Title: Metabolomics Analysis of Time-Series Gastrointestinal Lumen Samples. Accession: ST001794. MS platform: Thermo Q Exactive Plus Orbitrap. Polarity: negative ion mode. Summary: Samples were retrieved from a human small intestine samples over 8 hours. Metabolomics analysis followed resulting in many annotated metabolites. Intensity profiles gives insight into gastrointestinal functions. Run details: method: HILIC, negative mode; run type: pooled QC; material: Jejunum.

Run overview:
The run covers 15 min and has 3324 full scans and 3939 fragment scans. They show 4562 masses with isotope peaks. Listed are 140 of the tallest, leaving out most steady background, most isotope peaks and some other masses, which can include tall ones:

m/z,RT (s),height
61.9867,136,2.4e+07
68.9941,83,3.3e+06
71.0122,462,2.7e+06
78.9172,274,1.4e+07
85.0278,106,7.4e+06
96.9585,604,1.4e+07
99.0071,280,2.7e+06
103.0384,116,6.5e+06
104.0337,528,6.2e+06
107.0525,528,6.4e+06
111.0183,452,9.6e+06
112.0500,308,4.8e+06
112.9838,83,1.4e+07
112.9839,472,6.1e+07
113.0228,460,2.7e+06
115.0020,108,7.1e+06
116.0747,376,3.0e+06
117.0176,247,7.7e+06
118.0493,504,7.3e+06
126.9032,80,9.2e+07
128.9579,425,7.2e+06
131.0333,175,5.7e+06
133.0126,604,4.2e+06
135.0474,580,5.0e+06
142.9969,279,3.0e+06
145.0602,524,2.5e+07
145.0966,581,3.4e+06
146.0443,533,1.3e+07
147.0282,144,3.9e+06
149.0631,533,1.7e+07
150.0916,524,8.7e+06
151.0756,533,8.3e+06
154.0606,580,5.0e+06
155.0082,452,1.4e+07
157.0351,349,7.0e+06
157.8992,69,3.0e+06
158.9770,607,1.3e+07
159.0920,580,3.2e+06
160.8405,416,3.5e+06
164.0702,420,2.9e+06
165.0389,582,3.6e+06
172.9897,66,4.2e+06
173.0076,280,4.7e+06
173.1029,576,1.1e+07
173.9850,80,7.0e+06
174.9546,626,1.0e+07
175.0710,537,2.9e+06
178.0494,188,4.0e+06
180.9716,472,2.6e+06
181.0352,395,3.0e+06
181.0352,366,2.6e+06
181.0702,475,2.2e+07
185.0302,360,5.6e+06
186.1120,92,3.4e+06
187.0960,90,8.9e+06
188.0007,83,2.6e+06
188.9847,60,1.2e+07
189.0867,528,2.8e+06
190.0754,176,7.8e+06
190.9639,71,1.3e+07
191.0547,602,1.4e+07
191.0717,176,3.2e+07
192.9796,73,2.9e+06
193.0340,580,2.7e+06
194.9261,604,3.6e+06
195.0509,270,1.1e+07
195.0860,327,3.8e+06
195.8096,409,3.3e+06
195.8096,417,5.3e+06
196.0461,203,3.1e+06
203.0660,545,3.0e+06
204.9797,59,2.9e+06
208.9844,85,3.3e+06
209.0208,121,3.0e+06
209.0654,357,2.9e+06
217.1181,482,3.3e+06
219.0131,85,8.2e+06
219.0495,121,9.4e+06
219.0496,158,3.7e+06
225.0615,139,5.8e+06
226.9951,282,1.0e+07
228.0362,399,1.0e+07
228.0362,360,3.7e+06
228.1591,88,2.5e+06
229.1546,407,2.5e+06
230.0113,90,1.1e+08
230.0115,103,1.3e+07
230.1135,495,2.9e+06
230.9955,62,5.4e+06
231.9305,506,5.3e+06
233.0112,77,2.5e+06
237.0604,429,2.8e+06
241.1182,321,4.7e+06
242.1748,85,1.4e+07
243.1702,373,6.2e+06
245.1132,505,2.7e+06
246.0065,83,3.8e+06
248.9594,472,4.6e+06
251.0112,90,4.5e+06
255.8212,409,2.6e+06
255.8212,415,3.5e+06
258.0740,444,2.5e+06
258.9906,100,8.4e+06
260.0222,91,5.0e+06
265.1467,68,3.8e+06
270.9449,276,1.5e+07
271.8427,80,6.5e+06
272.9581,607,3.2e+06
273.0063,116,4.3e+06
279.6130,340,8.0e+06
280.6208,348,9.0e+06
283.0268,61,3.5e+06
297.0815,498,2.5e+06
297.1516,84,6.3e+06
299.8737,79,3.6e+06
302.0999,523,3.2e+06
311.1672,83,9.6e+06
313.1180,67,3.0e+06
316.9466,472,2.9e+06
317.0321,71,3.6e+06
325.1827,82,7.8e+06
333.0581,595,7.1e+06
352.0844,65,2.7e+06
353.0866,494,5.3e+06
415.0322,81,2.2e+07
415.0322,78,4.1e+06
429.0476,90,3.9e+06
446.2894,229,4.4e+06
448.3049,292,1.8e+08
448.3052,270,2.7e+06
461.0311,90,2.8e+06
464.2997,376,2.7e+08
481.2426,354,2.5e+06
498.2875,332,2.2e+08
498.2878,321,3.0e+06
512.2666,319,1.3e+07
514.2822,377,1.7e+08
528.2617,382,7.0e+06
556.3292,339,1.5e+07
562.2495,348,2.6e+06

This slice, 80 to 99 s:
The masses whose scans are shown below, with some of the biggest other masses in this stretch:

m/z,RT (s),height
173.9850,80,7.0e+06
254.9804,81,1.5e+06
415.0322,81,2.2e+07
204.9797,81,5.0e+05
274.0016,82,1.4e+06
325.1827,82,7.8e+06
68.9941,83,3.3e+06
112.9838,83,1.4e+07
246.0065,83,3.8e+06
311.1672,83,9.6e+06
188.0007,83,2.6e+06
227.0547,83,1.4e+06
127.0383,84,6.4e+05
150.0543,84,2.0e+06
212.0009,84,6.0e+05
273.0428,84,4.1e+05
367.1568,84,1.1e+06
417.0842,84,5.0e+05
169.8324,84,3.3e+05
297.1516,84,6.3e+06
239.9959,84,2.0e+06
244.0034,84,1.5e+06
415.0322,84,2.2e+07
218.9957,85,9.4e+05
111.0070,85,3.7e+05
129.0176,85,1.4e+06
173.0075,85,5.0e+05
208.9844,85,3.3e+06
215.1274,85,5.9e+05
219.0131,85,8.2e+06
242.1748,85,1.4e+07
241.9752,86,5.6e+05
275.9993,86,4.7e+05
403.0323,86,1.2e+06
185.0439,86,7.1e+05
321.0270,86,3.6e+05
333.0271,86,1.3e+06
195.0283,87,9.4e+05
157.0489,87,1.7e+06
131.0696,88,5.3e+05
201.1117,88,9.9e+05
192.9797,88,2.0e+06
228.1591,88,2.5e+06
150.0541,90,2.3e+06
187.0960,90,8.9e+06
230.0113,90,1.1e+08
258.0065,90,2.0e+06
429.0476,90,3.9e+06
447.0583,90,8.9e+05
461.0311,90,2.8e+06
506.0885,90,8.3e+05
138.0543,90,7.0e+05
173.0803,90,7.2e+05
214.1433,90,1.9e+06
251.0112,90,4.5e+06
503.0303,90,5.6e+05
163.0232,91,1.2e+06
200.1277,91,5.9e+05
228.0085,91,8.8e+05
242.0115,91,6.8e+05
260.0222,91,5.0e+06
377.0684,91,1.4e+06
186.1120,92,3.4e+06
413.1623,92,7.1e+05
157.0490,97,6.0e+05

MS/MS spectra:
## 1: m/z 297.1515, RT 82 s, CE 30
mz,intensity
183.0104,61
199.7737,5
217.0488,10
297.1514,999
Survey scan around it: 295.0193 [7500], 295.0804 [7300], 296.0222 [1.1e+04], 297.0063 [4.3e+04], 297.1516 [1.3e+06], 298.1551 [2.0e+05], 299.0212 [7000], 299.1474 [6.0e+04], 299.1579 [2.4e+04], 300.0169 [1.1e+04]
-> Ion formula probably C16H25O3S-.
Fragment ions:
183.0104 C8H7O3S-
297.1514 C16H25O3S- precursor

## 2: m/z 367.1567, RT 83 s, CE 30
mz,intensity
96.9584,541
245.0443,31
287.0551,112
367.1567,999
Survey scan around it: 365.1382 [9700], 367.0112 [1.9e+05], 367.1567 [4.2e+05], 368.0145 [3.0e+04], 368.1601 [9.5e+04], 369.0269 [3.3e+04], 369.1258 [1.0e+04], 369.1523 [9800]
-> Tentatively dehydroepiandrosterone sulfate, CC12CCC3C(CC=C4CC(OS(=O)(=O)O)CCC43C)C1CCC2=O (C19H28O5S, [M-H]-).
Fragment ions:
96.9584 HO4S-
245.0443 C10H13O5S-
367.1567 C19H27O5S- precursor
Possible structures for C19H28O5S [M-H]- (probability):
dehydroepiandrosterone sulfate, CC12CCC3C(CC=C4CC(OS(=O)(=O)O)CCC43C)C1CCC2=O 58%
CC1CC2C(CC=C3CC(OS(=O)(=O)O)CCC32C)C2CCC(=O)C12 7%
CC12CCCCC1=CCC1C2CCC2(COS(=O)(=O)O)C(=O)CCC12 4%
none of these 31%

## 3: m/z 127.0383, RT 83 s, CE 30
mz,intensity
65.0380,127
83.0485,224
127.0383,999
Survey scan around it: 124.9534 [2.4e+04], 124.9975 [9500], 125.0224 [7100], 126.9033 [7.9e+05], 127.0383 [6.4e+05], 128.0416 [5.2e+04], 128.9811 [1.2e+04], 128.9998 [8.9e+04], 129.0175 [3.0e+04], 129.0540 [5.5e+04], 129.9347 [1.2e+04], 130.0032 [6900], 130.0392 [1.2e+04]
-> Ion formula C6H7O3-; adduct and structure open.
Fragment ions:
65.0380 C5H5- (loss of CH2O3)
83.0485 C5H7O- (loss of CO2)
127.0383 C6H7O3- precursor

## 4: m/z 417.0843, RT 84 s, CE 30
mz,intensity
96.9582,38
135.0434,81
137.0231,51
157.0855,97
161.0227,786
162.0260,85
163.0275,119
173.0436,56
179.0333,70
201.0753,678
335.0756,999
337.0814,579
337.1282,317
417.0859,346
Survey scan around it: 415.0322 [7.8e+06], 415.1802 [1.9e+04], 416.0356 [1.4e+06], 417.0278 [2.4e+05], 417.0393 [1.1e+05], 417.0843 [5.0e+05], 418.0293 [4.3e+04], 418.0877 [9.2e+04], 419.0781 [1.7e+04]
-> Candidate ion formulas, none certain: C18H17N4O6S-, score 0.13. Losses from the precursor: SO3 to 337.1282.

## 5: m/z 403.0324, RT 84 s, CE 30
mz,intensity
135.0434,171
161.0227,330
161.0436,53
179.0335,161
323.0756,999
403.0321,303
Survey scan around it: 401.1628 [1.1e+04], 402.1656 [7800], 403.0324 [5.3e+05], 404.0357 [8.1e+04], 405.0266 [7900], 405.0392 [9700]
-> Ion formula probably C15H15O11S-.
Fragment ions:
135.0434 C8H7O2-
161.0227 C9H5O3-
161.0436 C6H9O5-
179.0335 C9H7O4-
323.0756 C15H15O8- (loss of SO3)
403.0321 C15H15O11S- precursor
Possible structures for C15H16O11S [M-H]- (probability):
O=C(C=Cc1ccc(O)c(O)c1)OCC(O)C1CC(OS(=O)(=O)O)C(=O)O1 (in silico) 7%
O=C(C=Cc1ccc(O)c(O)c1)OCC(OS(=O)(=O)O)C1CC(O)C(=O)O1 (in silico) 3%
none of these 90%

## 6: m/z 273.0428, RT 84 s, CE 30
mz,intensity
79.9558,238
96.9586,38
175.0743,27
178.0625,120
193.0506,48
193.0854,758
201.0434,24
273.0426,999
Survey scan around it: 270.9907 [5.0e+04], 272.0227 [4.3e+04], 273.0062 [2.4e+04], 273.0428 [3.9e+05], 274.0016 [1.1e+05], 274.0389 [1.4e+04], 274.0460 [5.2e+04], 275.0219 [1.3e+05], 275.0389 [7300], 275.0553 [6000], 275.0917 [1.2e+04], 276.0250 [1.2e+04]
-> Ion C11H13O6S-, likely [M-H]- of C11H14O6S; structure open. Class: Organic sulfuric acids and derivatives.
Fragment ions:
96.9586 HO4S-
193.0854 C11H13O3- (loss of SO3)
273.0426 C11H13O6S- precursor
Possible structures for C11H14O6S [M-H]- (probability):
[4-(4-hydroxybut-1-enyl)-2-methoxyphenyl] hydrogen sulfate, COc1cc(C=CCCO)ccc1OS(=O)(=O)O 11%
COc1cc(C=CC(C)O)ccc1OS(=O)(=O)O (in silico) 6%
none of these 83%

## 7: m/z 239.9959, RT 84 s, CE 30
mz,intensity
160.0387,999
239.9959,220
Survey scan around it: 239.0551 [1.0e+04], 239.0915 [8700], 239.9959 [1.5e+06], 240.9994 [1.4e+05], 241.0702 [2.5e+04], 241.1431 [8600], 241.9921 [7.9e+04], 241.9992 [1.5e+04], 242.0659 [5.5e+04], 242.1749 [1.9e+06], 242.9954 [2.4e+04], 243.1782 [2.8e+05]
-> Ion C9H6NO5S-, likely [M-H]- of C9H7NO5S; structure open. A better scan would help confirm this.
Fragment ions:
160.0387 C9H6NO2- (loss of SO3)
239.9959 C9H6NO5S- precursor

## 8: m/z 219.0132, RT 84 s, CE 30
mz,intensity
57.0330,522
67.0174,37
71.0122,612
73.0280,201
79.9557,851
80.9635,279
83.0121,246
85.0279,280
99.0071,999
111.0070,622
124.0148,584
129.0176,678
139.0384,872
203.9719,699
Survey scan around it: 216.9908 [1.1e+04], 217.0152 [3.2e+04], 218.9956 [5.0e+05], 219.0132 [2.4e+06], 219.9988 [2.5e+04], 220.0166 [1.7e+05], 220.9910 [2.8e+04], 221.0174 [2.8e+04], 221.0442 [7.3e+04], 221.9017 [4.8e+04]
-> Ion formula C7H7O8-; adduct and structure open.
Fragment ions:
57.0330 C3H5O-
71.0122 C3H3O2-
73.0280 C3H5O2-
83.0121 C4H3O2-
85.0279 C4H5O2-
99.0071 C4H3O3-
111.0070 C5H3O3-
129.0176 C5H5O4- (loss of C2H2O4)
Possible structures (probability):
2-formyloxypropane-1,2,3-tricarboxylic acid, O=COC(CC(=O)O)(CC(=O)O)C(=O)O as [M-H]- 6%
O=C1OC2C(O)C(=O)OC2C1O as [M+HCOO]- 5%
3-formyloxypropane-1,1,2-tricarboxylic acid, O=COCC(C(=O)O)C(C(=O)O)C(=O)O as [M-H]- 5%
2-(2-formyloxy-2-oxoethyl)-2-hydroxybutanedioic acid, O=COC(=O)CC(O)(CC(=O)O)C(=O)O as [M-H]- 4%
none of these 80%

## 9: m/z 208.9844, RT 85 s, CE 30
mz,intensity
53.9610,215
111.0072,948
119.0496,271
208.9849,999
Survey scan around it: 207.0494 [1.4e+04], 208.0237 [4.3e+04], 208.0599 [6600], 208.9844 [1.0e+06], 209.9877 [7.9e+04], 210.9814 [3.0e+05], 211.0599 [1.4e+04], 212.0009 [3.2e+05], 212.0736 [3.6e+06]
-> Tentatively Dehydroascorbic acid, O=C1OC(C(O)CO)C(=O)C1=O (C6H6O6, [M+Cl]-). This ion alone may not settle the call.
Fragment ions:
111.0072 C5H3O3- (loss of CH3ClO3)
208.9849 C6H6ClO6- precursor

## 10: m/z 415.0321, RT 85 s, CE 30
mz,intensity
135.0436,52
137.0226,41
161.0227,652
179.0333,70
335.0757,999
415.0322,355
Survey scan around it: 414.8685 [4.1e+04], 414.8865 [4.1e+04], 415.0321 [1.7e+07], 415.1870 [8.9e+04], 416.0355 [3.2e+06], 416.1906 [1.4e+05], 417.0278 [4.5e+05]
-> Ion formula probably C16H15O11S-.
Fragment ions:
135.0436 C8H7O2-
137.0226 C7H5O3-
161.0227 C9H5O3-
179.0333 C9H7O4-
335.0757 C16H15O8- (loss of SO3)
415.0322 C16H15O11S- precursor
Possible structures for C16H16O11S [M-H]- (probability):
O=C(C=Cc1ccc(O)c(O)c1)OC1CC(C(=O)O)=CC(O)C1OS(=O)(=O)O 27%
none of these 73%

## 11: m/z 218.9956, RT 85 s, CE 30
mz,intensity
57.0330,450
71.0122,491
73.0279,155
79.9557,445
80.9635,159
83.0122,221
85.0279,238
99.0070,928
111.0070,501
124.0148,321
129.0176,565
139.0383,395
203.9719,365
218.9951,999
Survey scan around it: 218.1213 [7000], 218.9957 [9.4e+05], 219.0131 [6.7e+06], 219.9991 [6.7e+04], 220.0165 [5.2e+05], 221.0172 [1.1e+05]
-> Ion C7H7O6S-, likely [M-H]- of C7H8O6S; structure open.
Fragment ions:
57.0330 C3H5O-
71.0122 C3H3O2-
73.0279 C3H5O2-
80.9635 HO3S-
83.0122 C4H3O2-
85.0279 C4H5O2-
99.0070 C4H3O3-
111.0070 C5H3O3-
129.0176 C5H5O4- (loss of C2H2O2S)
139.0383 C7H7O3- (loss of SO3)
218.9951 C7H7O6S- precursor
Possible structures for C7H8O6S [M-H]- (probability):
COc1cc(OS(=O)(=O)O)ccc1O (in silico) 7%
(4-hydroxy-2-methoxyphenyl) hydrogen sulfate, COc1cc(O)ccc1OS(=O)(=O)O 6%
2-methylpyrogallol sulfate, COc1c(O)cccc1OS(=O)(=O)O 4%
none of these 83%

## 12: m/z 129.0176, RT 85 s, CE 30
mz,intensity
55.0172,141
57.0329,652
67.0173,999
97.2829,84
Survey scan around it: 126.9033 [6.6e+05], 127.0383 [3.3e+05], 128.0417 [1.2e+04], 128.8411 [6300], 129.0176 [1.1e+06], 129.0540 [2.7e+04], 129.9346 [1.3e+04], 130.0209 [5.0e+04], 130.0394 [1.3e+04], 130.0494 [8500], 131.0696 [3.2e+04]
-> Ion C5H5O4-, likely [M-H]- of C5H6O4; structure open.
Fragment ions:
55.0172 C3H3O- (loss of C2H2O3)
57.0329 C3H5O- (loss of C2O3)
67.0173 C4H3O- (loss of CH2O3)
Possible structures for C5H6O4 [M-H]- (probability):
3-hydroxy-2,3-dihydrofuran-5-carboxylic acid, O=C(O)C1=CC(O)CO1 7%
5-hydroxy-5-(hydroxymethyl)furan-2-one, O=C1C=CC(O)(CO)O1 5%
O=C(O)C(O)=CC=CO (in silico) 3%
none of these 85%

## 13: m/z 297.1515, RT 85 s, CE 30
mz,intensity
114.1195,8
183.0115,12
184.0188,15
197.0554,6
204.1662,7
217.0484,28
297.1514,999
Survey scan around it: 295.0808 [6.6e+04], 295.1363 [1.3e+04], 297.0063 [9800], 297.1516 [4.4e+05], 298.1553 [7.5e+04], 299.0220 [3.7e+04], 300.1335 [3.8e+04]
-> Ion formula probably C16H25O3S-. A better scan would help confirm this.

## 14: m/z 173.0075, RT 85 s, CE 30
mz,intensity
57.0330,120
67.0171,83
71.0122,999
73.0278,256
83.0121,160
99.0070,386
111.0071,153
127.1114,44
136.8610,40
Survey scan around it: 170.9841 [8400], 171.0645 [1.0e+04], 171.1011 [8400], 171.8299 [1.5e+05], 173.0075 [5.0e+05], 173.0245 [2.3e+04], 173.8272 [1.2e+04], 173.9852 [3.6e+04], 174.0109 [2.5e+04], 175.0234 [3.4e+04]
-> Ion C6H5O6-, likely [M-H]- of C6H6O6; structure open.
Fragment ions:
57.0330 C3H5O-
67.0171 C4H3O-
71.0122 C3H3O2-
73.0278 C3H5O2- (loss of C3O4)
83.0121 C4H3O2- (loss of C2H2O4)
99.0070 C4H3O3- (loss of C2H2O3)
111.0071 C5H3O3- (loss of CH2O3)

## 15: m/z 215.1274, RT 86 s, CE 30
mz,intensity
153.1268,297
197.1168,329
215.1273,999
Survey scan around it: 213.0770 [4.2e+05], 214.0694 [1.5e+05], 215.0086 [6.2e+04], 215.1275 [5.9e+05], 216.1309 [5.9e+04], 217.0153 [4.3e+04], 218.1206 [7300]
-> Ion C11H19O4-, likely [M-H]- of C11H20O4; structure open.
Fragment ions:
153.1268 C10H17O- (loss of CH2O3)
197.1168 C11H17O3- (loss of H2O)
215.1273 C11H19O4- precursor
Possible structures for C11H20O4 [M-H]- (probability):
Undecanedioic acid, O=C(O)CCCCCCCCCC(=O)O 28%
none of these 72%

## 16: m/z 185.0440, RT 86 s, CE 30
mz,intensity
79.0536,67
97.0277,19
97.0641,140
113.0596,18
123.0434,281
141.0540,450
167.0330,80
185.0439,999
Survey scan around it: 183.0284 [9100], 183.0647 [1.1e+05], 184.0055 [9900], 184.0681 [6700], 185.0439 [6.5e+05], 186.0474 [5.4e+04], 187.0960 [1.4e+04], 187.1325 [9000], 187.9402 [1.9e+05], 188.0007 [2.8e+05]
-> Ion C8H9O5-, likely [M-H]- of C8H10O5; structure open.
Fragment ions:
79.0536 C6H7-
97.0277 C5H5O2- (loss of C3H4O3)
97.0641 C6H9O- (loss of C2O4)
123.0434 C7H7O2- (loss of CH2O3)
141.0540 C7H9O3- (loss of CO2)
167.0330 C8H7O4- (loss of H2O)
185.0439 C8H9O5- precursor
Possible structures for C8H10O5 [M-H]- (probability):
Endothall, O=C(O)C1C2CCC(O2)C1C(=O)O 14%
3-(2-hydroxy-4-methyl-5-oxo-2H-furan-3-yl)propanoic acid, CC1=C(CCC(=O)O)C(O)OC1=O 10%
O=C(O)C1=CC(O)CC(C(=O)O)C1 (in silico) 4%
none of these 72%

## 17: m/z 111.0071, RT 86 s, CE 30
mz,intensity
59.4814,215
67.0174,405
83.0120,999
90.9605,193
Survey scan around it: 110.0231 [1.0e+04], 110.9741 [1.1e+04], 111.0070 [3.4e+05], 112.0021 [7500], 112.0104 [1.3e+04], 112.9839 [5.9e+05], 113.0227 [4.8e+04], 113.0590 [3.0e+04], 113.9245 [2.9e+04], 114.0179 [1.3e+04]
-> Ion C5H3O3-, likely [M-H]- of C5H4O3; structure open. A better scan would help confirm this.
Fragment ions:
67.0174 C4H3O- (loss of CO2)
83.0120 C4H3O2- (loss of CO)
Possible structures for C5H4O3 [M-H]- (probability):
3-hydroxy-2H-pyran-2-one, O=c1occcc1O 19%
3-Hydroxy-4H-pyran-4-one, O=c1ccocc1O 6%
4-hydroxyfuran-3-carbaldehyde, O=Cc1cocc1O 5%
5-hydroxyfuran-2-carbaldehyde, O=Cc1ccc(O)o1 4%
none of these 66%

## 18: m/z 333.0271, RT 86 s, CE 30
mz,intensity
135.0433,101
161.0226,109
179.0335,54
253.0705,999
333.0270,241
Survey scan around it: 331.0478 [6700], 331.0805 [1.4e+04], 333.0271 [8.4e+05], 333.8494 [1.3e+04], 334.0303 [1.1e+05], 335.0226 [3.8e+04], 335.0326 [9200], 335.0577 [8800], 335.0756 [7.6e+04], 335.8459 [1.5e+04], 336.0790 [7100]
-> Ion C12H13O9S-, likely [M-H]- of C12H14O9S; structure open.
Fragment ions:
135.0433 C8H7O2-
161.0226 C9H5O3-
179.0335 C9H7O4-
253.0705 C12H13O6- (loss of SO3)
333.0270 C12H13O9S- precursor
Possible structures for C12H14O9S [M-H]- (probability):
O=C(C=Cc1ccc(O)c(O)c1)OCC(CO)OS(=O)(=O)O (in silico) 7%
O=C(C=Cc1ccc(O)c(O)c1)OCC(O)COS(=O)(=O)O (in silico) 5%
none of these 88%

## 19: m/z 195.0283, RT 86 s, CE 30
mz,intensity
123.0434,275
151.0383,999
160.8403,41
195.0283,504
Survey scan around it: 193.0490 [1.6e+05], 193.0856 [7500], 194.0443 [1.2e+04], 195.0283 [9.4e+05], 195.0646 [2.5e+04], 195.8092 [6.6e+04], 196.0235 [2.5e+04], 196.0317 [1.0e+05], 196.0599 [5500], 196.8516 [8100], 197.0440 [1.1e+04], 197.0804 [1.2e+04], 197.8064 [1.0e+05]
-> Ion C9H7O5-, likely [M-H]- of C9H8O5; structure open. Class: Benzene and substituted derivatives.
Fragment ions:
123.0434 C7H7O2- (loss of C2O3)
151.0383 C8H7O3- (loss of CO2)
195.0283 C9H7O5- precursor

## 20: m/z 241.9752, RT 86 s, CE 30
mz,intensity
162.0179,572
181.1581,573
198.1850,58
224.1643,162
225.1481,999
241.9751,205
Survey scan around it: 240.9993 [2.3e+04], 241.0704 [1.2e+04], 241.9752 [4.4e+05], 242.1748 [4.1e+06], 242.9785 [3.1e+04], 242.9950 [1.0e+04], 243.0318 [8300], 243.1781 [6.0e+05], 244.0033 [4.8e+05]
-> Ion formula probably C8H4NO6S-. The spectrum may be mixed.

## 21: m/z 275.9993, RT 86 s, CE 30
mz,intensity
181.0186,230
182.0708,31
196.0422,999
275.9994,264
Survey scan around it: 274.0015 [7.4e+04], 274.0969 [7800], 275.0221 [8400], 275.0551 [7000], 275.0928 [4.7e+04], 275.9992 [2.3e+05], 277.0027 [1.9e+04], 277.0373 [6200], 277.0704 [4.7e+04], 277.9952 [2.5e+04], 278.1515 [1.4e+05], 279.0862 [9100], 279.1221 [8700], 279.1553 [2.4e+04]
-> Ion C9H10NO5S2-, likely [M-H]- of C9H11NO5S2; structure open.
Fragment ions:
196.0422 C9H10NO2S- (loss of SO3)
275.9994 C9H10NO5S2- precursor

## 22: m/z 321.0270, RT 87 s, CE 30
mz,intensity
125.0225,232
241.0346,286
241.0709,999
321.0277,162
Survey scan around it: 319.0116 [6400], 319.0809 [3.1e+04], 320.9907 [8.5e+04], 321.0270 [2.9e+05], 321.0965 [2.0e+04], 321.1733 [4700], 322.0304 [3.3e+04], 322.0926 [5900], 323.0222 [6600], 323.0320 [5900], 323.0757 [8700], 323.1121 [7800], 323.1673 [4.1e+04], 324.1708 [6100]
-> Ion formula probably C11H13O9S-. This ion alone may not settle the call.
Fragment ions:
125.0225 C6H5O3-
241.0709 C11H13O6- (loss of SO3)
321.0277 C11H13O9S- precursor

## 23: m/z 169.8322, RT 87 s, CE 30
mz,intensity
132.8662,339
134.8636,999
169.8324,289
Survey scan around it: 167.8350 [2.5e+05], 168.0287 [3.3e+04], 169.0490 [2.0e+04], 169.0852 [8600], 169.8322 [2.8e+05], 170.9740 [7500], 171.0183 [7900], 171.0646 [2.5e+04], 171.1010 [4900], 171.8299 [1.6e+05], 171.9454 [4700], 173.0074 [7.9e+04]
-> Reads as inorganic or metal-containing ion. A better scan would help confirm this.

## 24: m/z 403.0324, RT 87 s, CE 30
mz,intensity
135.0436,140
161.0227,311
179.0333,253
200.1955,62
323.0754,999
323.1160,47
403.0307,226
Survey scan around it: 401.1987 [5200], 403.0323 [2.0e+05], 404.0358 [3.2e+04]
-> Ion formula probably C15H15O11S-.
Fragment ions:
135.0436 C8H7O2-
161.0227 C9H5O3-
179.0333 C9H7O4-
323.0754 C15H15O8- (loss of SO3)
403.0307 C15H15O11S- precursor
Possible structures for C15H16O11S [M-H]- (probability):
O=C(C=Cc1ccc(O)c(O)c1)OCC(O)C1CC(OS(=O)(=O)O)C(=O)O1 (in silico) 7%
O=C(C=Cc1ccc(O)c(O)c1)OCC(OS(=O)(=O)O)C1CC(O)C(=O)O1 (in silico) 3%
none of these 90%

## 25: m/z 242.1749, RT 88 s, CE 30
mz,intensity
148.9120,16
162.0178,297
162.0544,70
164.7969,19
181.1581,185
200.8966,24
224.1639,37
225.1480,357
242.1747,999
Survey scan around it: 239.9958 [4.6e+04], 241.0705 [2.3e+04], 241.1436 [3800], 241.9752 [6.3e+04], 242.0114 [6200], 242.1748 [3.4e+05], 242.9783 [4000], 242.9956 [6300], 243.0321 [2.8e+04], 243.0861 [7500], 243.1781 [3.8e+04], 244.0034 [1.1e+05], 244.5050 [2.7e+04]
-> Ion C13H24NO3-, likely [M-H]- of C13H25NO3; structure open. A better scan would help confirm this.
Fragment ions:
181.1581 C12H21O- (loss of CH3NO2)
224.1639 C13H22NO2- (loss of H2O)
225.1480 C13H21O3- (loss of NH3)
242.1747 C13H24NO3- precursor

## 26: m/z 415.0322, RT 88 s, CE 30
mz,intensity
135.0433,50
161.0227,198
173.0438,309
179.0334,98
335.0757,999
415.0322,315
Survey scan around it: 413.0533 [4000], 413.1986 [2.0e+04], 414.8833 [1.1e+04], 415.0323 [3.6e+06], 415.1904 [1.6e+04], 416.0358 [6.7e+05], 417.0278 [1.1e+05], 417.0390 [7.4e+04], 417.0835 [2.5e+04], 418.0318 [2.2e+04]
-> Ion formula probably C16H15O11S-.
Fragment ions:
135.0433 C8H7O2-
161.0227 C9H5O3-
173.0438 C7H9O5-
179.0334 C9H7O4-
335.0757 C16H15O8- (loss of SO3)
415.0322 C16H15O11S- precursor
Possible structures for C16H16O11S [M-H]- (probability):
O=C(C=Cc1ccc(O)c(O)c1)OC1CC(C(=O)O)=CC(O)C1OS(=O)(=O)O 27%
none of these 73%

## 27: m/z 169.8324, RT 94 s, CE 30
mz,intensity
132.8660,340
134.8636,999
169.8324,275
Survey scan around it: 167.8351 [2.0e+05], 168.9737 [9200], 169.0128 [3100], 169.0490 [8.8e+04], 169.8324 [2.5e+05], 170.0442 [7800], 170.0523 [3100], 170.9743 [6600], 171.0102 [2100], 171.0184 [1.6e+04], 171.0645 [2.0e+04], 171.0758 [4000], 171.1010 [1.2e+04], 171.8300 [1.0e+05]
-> Reads as inorganic or metal-containing ion. A better scan would help confirm this.

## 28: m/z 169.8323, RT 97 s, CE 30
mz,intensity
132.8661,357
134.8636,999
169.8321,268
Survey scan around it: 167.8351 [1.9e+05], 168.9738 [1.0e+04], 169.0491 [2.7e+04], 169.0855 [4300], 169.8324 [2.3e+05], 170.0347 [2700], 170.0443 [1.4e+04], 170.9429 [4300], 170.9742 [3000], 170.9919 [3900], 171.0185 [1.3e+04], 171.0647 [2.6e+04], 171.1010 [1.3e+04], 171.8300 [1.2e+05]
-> Reads as inorganic or metal-containing ion. A better scan would help confirm this.

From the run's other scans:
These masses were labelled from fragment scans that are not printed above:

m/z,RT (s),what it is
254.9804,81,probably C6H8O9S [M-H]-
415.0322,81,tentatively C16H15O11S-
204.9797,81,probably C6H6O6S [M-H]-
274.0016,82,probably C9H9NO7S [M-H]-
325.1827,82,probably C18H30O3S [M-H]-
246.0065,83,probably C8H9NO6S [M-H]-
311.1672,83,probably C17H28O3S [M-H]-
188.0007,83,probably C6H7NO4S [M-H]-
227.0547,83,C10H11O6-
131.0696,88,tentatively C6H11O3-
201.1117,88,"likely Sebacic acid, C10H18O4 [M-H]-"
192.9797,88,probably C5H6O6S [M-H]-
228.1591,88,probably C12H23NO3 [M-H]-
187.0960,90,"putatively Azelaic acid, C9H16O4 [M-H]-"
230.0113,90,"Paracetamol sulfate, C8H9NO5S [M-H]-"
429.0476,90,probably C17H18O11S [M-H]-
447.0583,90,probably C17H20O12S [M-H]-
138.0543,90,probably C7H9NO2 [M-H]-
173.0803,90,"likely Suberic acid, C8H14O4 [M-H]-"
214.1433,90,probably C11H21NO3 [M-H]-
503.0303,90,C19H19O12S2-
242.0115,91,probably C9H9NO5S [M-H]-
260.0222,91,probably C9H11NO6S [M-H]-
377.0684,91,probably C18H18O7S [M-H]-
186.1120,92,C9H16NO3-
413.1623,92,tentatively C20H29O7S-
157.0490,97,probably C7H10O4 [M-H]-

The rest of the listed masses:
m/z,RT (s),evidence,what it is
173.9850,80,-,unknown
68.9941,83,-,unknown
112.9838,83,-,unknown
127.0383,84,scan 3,C6H7O3-
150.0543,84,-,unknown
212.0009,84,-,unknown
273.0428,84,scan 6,probably C11H14O6S [M-H]-
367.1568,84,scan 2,"tentatively dehydroepiandrosterone sulfate, C19H28O5S [M-H]-"
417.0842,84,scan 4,unknown
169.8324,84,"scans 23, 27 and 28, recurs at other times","probably an inorganic or metal-containing ion (perhaps background, or a peak's tail)"
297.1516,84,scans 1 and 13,tentatively C16H25O3S-
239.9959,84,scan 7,probably C9H7NO5S [M-H]-
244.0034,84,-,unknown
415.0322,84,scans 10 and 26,tentatively C16H15O11S-
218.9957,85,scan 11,probably C7H8O6S [M-H]-
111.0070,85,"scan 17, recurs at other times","probably C5H4O3 [M-H]- (perhaps background, or a peak's tail)"
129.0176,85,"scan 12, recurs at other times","probably C5H6O4 [M-H]- (perhaps background, or a peak's tail)"
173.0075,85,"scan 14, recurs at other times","probably C6H6O6 [M-H]- (perhaps background, or a peak's tail)"
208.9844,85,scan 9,"tentatively Dehydroascorbic acid, C6H6O6 [M+Cl]-"
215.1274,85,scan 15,probably C11H20O4 [M-H]-
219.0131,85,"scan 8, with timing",probably [M+HCOO]- of the molecule that gives 208.9844 (tentatively Dehydroascorbic acid)
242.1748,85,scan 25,probably C13H25NO3 [M-H]-
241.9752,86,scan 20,tentatively C8H4NO6S- (the spectrum may be mixed)
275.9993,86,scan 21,probably C9H11NO5S2 [M-H]-
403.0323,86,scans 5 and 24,tentatively C15H15O11S-
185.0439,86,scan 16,probably C8H10O5 [M-H]-
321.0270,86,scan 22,tentatively C11H13O9S-
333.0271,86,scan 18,probably C12H14O9S [M-H]-
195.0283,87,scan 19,probably C9H8O5 [M-H]-
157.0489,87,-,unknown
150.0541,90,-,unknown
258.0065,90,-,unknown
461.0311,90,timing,probably [2M-H]- of the molecule that gives 230.0113 (Paracetamol sulfate)
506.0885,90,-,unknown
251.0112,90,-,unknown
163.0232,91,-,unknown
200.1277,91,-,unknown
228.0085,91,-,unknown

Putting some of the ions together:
- At 85 s, 2 masses probably come from one molecule, tentatively Dehydroascorbic acid (C6H6O6): 208.9844 [M+Cl]- and 219.0131 [M+HCOO]-.
- At 90 s, 2 masses probably come from one molecule, Paracetamol sulfate (C8H9NO5S): 230.0113 [M-H]- and 461.0311 [2M-H]-.